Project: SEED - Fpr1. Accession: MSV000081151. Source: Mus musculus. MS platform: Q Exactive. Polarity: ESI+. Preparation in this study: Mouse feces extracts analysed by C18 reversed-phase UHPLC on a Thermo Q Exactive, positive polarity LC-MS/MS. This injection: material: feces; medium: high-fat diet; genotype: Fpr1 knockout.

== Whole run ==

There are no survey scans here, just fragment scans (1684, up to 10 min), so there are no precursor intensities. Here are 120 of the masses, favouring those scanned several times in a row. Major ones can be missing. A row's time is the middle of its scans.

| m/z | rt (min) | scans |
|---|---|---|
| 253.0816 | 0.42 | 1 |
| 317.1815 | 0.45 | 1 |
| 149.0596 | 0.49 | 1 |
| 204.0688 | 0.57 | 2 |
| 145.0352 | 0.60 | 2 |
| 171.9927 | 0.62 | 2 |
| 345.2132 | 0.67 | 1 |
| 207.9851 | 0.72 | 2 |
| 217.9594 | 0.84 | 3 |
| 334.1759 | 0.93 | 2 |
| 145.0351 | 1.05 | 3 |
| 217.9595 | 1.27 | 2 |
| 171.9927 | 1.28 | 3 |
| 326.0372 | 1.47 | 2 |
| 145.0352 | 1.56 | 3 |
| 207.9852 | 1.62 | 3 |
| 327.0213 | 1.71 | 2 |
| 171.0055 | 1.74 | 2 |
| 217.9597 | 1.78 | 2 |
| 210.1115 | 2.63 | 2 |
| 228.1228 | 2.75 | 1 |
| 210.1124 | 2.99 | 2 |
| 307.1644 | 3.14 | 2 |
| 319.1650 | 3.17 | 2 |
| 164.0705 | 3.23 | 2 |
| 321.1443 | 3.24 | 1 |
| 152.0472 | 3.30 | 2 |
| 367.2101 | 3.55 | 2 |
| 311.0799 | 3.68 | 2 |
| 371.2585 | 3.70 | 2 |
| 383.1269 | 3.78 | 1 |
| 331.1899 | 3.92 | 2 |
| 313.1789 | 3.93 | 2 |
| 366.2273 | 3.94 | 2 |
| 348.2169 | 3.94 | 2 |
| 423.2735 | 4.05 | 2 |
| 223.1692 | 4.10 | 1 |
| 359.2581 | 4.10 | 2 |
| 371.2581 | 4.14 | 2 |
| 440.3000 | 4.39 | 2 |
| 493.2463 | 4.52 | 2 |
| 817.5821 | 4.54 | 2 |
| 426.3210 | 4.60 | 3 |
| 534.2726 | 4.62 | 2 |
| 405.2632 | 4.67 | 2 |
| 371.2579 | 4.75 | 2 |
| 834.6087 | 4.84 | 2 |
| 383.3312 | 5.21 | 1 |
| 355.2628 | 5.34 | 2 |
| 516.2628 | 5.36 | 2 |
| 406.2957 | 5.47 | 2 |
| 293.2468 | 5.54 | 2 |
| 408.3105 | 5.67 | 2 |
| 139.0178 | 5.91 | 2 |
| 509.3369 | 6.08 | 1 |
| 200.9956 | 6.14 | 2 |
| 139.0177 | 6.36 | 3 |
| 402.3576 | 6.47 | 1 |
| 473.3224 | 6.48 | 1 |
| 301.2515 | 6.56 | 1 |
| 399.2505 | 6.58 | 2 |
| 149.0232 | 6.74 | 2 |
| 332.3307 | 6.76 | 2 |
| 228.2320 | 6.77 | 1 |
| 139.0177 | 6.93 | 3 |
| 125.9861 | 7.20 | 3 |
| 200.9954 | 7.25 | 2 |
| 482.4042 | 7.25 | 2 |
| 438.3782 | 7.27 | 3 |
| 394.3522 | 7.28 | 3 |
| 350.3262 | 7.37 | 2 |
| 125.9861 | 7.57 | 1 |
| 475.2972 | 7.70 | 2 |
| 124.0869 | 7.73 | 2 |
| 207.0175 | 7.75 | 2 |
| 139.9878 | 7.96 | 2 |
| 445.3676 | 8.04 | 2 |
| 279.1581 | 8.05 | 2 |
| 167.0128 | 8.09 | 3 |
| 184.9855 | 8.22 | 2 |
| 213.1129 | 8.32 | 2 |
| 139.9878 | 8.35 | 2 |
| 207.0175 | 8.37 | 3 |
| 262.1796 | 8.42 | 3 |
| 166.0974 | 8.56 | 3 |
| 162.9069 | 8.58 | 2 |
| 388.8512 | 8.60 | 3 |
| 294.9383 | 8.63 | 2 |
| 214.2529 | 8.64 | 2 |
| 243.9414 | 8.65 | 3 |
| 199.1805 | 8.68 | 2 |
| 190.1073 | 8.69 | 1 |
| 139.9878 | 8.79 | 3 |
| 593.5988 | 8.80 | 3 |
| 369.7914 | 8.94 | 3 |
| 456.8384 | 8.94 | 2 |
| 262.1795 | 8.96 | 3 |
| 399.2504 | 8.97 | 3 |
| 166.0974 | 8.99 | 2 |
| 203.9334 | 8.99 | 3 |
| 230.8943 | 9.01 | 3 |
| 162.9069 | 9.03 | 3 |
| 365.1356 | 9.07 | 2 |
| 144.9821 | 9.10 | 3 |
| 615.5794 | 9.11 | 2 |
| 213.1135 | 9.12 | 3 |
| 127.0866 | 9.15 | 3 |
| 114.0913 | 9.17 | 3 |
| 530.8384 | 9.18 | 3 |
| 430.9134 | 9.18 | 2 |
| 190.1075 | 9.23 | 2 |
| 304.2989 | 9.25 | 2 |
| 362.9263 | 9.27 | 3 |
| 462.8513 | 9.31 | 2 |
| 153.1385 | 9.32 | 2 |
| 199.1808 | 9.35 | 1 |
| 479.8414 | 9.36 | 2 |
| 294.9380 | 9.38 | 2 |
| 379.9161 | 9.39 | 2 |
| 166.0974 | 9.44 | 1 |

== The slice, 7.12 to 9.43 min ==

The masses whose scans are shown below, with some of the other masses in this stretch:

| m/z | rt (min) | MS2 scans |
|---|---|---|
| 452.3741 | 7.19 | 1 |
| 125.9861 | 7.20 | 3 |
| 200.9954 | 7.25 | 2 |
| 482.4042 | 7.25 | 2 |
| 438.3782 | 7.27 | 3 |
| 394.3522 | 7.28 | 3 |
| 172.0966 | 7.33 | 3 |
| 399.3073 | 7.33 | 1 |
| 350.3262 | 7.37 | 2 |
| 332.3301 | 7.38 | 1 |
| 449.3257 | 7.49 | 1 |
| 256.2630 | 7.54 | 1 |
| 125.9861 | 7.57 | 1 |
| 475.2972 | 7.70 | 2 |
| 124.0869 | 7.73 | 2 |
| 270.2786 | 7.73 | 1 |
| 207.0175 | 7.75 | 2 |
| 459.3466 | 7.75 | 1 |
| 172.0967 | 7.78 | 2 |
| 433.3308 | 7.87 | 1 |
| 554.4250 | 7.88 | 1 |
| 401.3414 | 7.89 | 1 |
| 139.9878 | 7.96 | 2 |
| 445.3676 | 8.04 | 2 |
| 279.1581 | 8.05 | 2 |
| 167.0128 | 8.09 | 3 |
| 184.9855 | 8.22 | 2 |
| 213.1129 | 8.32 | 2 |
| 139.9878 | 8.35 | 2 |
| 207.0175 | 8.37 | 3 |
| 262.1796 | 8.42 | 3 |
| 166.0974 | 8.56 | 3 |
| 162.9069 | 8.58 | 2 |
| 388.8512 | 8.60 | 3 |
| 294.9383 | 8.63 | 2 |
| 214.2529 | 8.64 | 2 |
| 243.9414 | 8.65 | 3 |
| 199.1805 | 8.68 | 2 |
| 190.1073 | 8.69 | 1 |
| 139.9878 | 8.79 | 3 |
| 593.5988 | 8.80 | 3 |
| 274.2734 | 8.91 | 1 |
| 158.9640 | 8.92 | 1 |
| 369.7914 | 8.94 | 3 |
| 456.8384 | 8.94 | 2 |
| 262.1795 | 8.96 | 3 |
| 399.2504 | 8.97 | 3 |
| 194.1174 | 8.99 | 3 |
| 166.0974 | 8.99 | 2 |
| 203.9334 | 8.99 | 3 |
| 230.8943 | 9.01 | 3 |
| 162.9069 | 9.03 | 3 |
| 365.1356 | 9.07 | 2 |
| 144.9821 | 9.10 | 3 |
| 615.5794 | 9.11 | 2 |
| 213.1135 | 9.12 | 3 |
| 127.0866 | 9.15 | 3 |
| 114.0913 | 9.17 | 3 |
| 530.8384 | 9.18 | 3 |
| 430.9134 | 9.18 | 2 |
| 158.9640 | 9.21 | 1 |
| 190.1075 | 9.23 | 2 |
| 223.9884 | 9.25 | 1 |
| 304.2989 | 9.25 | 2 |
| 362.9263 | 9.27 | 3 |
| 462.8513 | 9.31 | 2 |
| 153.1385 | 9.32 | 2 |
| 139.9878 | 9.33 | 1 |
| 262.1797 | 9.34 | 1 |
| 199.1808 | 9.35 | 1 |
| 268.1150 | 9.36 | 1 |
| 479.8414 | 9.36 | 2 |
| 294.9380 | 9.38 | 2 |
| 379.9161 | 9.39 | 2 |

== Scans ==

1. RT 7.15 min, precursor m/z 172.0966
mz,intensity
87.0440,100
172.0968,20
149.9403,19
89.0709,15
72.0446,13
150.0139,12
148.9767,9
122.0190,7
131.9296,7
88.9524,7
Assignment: Fragments: 87.0440 C4H7O2+, 72.0446 C3H6NO+. Composition C8H14NO3+; not identified further.

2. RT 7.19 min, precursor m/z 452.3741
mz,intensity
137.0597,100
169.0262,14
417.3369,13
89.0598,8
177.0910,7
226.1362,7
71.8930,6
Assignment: Tentative composition C27H50NO4+. This scan alone may not settle the call.

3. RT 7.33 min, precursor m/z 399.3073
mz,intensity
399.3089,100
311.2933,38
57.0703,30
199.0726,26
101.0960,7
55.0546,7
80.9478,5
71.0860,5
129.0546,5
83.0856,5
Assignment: Tentatively 2-[2-[2-(2-tridecoxyethoxy)ethoxy]ethoxy]ethanol, CCCCCCCCCCCCCOCCOCCOCCOCCO or a related isomer (C21H44O5, [M+Na]+). Likely class: Organooxygen compounds. This ion alone may not settle the call.

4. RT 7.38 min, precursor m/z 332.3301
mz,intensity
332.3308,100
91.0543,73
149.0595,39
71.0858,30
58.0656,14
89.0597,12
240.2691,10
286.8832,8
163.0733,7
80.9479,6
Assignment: Benzyl-dimethyl-tetradecylammonium, CCCCCCCCCCCCCC[N+](C)(C)Cc1ccccc1 or a close isomer (C23H42N, [M]+). Likely class: Benzene and substituted derivatives.

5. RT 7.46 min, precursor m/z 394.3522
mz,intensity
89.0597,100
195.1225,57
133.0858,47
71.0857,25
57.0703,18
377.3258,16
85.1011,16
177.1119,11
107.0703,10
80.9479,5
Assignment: Appears at about the same time as scan 3, and together they fit one molecule, C21H44O5, as [M+Na]+ there and [M+NH4]+ here. The ion is then C21H48NO5+.

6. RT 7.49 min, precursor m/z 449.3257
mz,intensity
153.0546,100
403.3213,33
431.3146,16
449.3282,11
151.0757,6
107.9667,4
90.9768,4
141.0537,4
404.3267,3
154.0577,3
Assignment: Composition C27H45O5+; not identified further.

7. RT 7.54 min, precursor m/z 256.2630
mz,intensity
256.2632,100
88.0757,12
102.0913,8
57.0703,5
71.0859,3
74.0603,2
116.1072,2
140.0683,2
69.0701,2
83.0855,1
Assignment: [M+H]+, C16H33NO, C(CCCCCCCCCC)CCCCC(N)=O, Palmitamide [level 2] Chain isomers are possible. Belongs to Fatty Acyls.

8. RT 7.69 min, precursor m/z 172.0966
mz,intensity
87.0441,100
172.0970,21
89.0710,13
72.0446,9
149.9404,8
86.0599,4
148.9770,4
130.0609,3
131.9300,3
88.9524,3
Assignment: Fragments: 87.0441 C4H7O2+, 86.0599 C4H8NO+, 72.0446 C3H6NO+. Composition C8H14NO3+; not identified further.

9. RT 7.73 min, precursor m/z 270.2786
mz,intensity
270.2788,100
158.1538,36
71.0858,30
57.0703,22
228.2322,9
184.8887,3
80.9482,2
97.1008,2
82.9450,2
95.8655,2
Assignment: Ion C17H36NO+, likely [M+H]+ of C17H35NO; structure open.
Candidates for C17H35NO [M+H]+, with the chance of each: N,N-bis(2-ethylhexyl)formamide, CCCCC(CC)CN(C=O)CC(CC)CCCC (28%); N,N-dioctylformamide, CCCCCCCCN(C=O)CCCCCCCC (6%); N-octylnonanamide, CCCCCCCCNC(=O)CCCCCCCC (4%); not listed (62%)

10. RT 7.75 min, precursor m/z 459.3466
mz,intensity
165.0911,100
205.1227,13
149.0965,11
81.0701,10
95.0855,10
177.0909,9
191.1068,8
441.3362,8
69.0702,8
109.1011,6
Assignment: Composition C29H47O4+; not identified further. Likely class: Prenol lipids.

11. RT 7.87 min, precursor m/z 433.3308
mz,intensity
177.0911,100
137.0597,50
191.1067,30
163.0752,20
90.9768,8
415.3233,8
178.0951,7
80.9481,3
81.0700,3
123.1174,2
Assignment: Assigned ions: 191.1067 C12H15O2+, 177.0911 C11H13O2+, 163.0752 C10H11O2+, 137.0597 C8H9O2+. Composition C27H45O4+; not identified further. Likely class: Prenol lipids.

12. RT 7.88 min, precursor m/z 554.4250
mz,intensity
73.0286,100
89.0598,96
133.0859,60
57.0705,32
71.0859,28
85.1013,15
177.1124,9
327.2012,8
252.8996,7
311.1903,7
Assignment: Ion C28H60NO9+, likely [M+NH4]+ of C28H56O9; structure open.
Candidates for C28H56O9 [M+NH4]+, with the chance of each: CCCCCCCCCCCCCC(=O)OCCOCCOCCOCCOCCOCCOCCO (25%); not listed (75%)

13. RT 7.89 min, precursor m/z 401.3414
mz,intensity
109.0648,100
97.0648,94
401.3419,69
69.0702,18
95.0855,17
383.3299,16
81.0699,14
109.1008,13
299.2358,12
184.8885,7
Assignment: Ion C27H45O2+, likely [M+H]+ of C27H44O2; structure open. Likely class: Steroids and steroid derivatives.
Candidates for C27H44O2 [M+H]+, with the chance of each: CC(C)CC(O)CC(C)C1CCC2C3CCC4=CC(=O)CCC4(C)C3CCC12C (18%); 3-oxocholest-4-en-26-ol, CC(CO)CCCC(C)C1CCC2C3CCC4=CC(=O)CCC4(C)C3CCC12C (16%); 25-Hydroxycholest-4-en-3-one, CC(CCCC(C)(C)O)C1CCC2C3CCC4=CC(=O)CCC4(C)C3CCC12C (7%); CC(C)CCC(O)C(C)C1CCC2C3CCC4=CC(=O)CCC4(C)C3CCC12C (5%); CC(C)C(O)CCC(C)C1CCC2C3CCC4=CC(=O)CCC4(C)C3CCC12C (in silico) (3%); not listed (51%)

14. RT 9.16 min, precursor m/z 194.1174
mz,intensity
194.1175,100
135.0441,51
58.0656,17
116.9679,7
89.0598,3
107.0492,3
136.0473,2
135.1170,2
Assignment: Tentatively (4-carboxyphenyl)methyl-trimethylazanium, C[N+](C)(C)Cc1ccc(C(=O)O)cc1 (C11H16NO2, [M]+).
Candidates for C11H16NO2 [M]+, with the chance of each: (4-carboxyphenyl)methyl-trimethylazanium, C[N+](C)(C)Cc1ccc(C(=O)O)cc1 (57%); (3-carboxyphenyl)methyl-trimethylazanium, C[N+](C)(C)Cc1cccc(C(=O)O)c1 (6%); not listed (37%)

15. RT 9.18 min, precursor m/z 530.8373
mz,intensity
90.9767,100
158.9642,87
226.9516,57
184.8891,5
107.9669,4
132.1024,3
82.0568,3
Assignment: Probably not a sample metabolite as such: salt cluster ion, C5H9O12Cl2Na7K+.

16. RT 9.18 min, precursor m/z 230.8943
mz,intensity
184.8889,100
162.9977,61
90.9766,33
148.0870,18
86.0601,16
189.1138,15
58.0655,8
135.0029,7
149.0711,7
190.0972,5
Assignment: Mass differences fit CH2O2 to 184.8889.

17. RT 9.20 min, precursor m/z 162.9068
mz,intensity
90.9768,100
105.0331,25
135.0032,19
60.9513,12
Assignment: Likely inorganic or metal-containing ion. This scan alone may not settle the call.

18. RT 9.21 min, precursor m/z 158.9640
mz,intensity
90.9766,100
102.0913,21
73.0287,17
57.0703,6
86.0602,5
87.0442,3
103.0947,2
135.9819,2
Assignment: Likely salt cluster ion. This scan alone may not settle the call.

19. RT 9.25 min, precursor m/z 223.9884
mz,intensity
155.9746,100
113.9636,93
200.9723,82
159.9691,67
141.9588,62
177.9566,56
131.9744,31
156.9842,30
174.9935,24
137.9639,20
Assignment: Likely inorganic or metal-containing ion.

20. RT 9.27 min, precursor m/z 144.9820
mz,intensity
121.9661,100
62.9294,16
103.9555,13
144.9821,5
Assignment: Likely inorganic or metal-containing ion.

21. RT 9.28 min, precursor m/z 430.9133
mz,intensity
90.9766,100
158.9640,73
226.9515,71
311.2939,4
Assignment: Likely salt cluster ion.

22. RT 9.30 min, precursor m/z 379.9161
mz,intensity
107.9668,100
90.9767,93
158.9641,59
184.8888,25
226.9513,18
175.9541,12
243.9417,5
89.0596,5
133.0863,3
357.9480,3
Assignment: Likely inorganic or metal-containing ion.

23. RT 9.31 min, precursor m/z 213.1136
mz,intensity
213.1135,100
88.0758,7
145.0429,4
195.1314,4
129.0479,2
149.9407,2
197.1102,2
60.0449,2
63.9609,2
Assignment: Fragments with one fitting formula: 60.0449 C2H6NO+.

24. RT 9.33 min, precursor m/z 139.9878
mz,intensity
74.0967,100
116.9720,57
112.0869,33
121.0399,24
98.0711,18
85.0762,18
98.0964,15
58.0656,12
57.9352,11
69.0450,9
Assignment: No annotation.

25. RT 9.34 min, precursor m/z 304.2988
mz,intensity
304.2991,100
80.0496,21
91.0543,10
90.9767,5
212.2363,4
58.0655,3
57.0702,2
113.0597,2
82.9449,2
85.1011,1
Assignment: Tentatively Benzododecinium, CCCCCCCCCCCC[N+](C)(C)Cc1ccccc1 or a related isomer (C21H38N, [M]+).

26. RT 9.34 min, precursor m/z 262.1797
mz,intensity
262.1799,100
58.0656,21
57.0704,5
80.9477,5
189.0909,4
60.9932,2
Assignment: Assigned product ions: 189.0909 C12H13O2+, 58.0656 C3H8N+, 57.0704 C4H9+. Composition C16H24NO2+; not identified further.

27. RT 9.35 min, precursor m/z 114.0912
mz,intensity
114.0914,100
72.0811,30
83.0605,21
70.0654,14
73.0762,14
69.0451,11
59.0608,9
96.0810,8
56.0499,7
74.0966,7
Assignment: Ion C6H12NO+, likely [M+H]+ of C6H11NO; structure open.

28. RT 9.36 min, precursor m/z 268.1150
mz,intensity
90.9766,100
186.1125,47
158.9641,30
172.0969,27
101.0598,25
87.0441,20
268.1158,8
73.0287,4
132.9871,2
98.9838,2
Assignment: Fragments with one fitting formula: 172.0969 C8H14NO3+, 101.0598 C5H9O2+, 87.0441 C4H7O2+.

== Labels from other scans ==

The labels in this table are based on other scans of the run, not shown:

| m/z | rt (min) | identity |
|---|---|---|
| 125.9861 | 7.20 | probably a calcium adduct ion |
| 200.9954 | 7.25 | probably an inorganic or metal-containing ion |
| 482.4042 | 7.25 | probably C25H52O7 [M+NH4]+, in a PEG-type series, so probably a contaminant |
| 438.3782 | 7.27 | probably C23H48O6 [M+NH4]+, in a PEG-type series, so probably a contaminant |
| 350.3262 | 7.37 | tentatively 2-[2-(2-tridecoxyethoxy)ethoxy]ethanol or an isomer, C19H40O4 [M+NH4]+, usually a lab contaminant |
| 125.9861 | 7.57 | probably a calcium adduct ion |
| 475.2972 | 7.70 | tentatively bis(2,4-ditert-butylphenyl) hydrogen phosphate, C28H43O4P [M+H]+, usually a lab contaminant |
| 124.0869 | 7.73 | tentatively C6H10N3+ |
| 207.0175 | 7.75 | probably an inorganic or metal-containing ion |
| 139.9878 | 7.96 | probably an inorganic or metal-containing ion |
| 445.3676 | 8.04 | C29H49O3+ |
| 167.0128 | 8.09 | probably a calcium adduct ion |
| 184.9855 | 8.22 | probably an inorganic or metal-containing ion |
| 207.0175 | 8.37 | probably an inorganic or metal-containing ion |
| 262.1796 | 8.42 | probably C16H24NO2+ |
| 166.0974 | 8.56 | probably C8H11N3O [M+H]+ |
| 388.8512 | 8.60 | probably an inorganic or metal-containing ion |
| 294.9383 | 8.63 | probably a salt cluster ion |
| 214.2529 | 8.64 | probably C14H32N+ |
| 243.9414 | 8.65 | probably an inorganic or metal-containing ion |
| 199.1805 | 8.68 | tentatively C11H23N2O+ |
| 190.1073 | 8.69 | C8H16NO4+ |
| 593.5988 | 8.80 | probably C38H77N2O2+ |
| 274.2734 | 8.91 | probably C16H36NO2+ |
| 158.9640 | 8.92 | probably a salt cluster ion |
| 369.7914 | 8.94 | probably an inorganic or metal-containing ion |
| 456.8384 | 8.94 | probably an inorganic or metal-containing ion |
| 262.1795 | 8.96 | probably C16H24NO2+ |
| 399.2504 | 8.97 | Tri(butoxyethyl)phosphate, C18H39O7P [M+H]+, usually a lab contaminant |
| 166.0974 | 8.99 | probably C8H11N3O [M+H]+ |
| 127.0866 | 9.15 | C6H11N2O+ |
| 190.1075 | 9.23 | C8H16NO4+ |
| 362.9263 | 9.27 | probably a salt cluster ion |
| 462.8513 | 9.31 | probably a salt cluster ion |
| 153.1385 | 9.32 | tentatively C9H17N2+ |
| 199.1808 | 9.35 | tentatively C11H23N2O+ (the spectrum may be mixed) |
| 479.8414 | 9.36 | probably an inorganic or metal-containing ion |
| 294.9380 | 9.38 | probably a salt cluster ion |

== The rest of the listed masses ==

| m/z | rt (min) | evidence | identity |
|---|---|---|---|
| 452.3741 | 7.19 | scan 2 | tentatively C27H50NO4+ |
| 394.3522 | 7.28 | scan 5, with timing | probably [M+NH4]+ of the molecule that gives 399.3073 (C21H44O5), usually a lab contaminant |
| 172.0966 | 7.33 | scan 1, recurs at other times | C8H14NO3+ (perhaps background, or a peak's tail) |
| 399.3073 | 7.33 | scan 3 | tentatively 2-[2-[2-(2-tridecoxyethoxy)ethoxy]ethoxy]ethanol or an isomer, C21H44O5 [M+Na]+, usually a lab contaminant |
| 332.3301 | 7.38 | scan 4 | Benzyl-dimethyl-tetradecylammonium or an isomer, C23H42N [M]+, usually a lab contaminant |
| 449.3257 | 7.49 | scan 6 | C27H45O5+ |
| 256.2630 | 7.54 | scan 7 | putatively Palmitamide or an isomer, C16H33NO [M+H]+, usually a lab contaminant |
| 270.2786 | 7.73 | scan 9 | probably C17H35NO [M+H]+ |
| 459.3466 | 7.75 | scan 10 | C29H47O4+ |
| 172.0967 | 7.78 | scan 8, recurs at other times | C8H14NO3+ (perhaps background, or a peak's tail) |
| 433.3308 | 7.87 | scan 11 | C27H45O4+ |
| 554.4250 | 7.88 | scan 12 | probably C28H56O9 [M+NH4]+ |
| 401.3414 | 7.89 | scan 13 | probably C27H44O2 [M+H]+ |
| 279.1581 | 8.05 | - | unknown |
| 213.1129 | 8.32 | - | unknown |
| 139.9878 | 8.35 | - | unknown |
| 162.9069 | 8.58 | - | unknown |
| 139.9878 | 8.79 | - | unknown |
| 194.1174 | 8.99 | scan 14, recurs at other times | tentatively (4-carboxyphenyl)methyl-trimethylazanium, C11H16NO2 [M]+, usually a lab contaminant (perhaps background, or a peak's tail) |
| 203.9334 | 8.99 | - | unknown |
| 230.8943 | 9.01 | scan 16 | unknown |
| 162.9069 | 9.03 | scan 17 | probably an inorganic or metal-containing ion |
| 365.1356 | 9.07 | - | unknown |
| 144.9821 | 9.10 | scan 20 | probably an inorganic or metal-containing ion |
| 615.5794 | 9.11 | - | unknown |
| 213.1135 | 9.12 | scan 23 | unknown |
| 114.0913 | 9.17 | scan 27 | probably C6H11NO [M+H]+ |
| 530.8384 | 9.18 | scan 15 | probably a salt cluster ion |
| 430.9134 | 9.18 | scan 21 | probably a salt cluster ion |
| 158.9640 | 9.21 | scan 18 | probably a salt cluster ion |
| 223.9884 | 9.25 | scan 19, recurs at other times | probably an inorganic or metal-containing ion (perhaps background, or a peak's tail) |
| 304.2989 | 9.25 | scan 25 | tentatively Benzododecinium or an isomer, C21H38N [M]+, usually a lab contaminant |
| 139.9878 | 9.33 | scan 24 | unknown |
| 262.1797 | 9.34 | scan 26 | C16H24NO2+ |
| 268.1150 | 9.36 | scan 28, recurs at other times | unknown (perhaps background, or a peak's tail) |
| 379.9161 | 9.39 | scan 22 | probably an inorganic or metal-containing ion |

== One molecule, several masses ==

- At 7.33 min, 2 masses probably come from one molecule, tentatively 2-[2-[2-(2-tridecoxyethoxy)ethoxy]ethoxy]ethanol or an isomer (C21H44O5), usually a lab contaminant: 399.3073 [M+Na]+ and 394.3522 [M+NH4]+.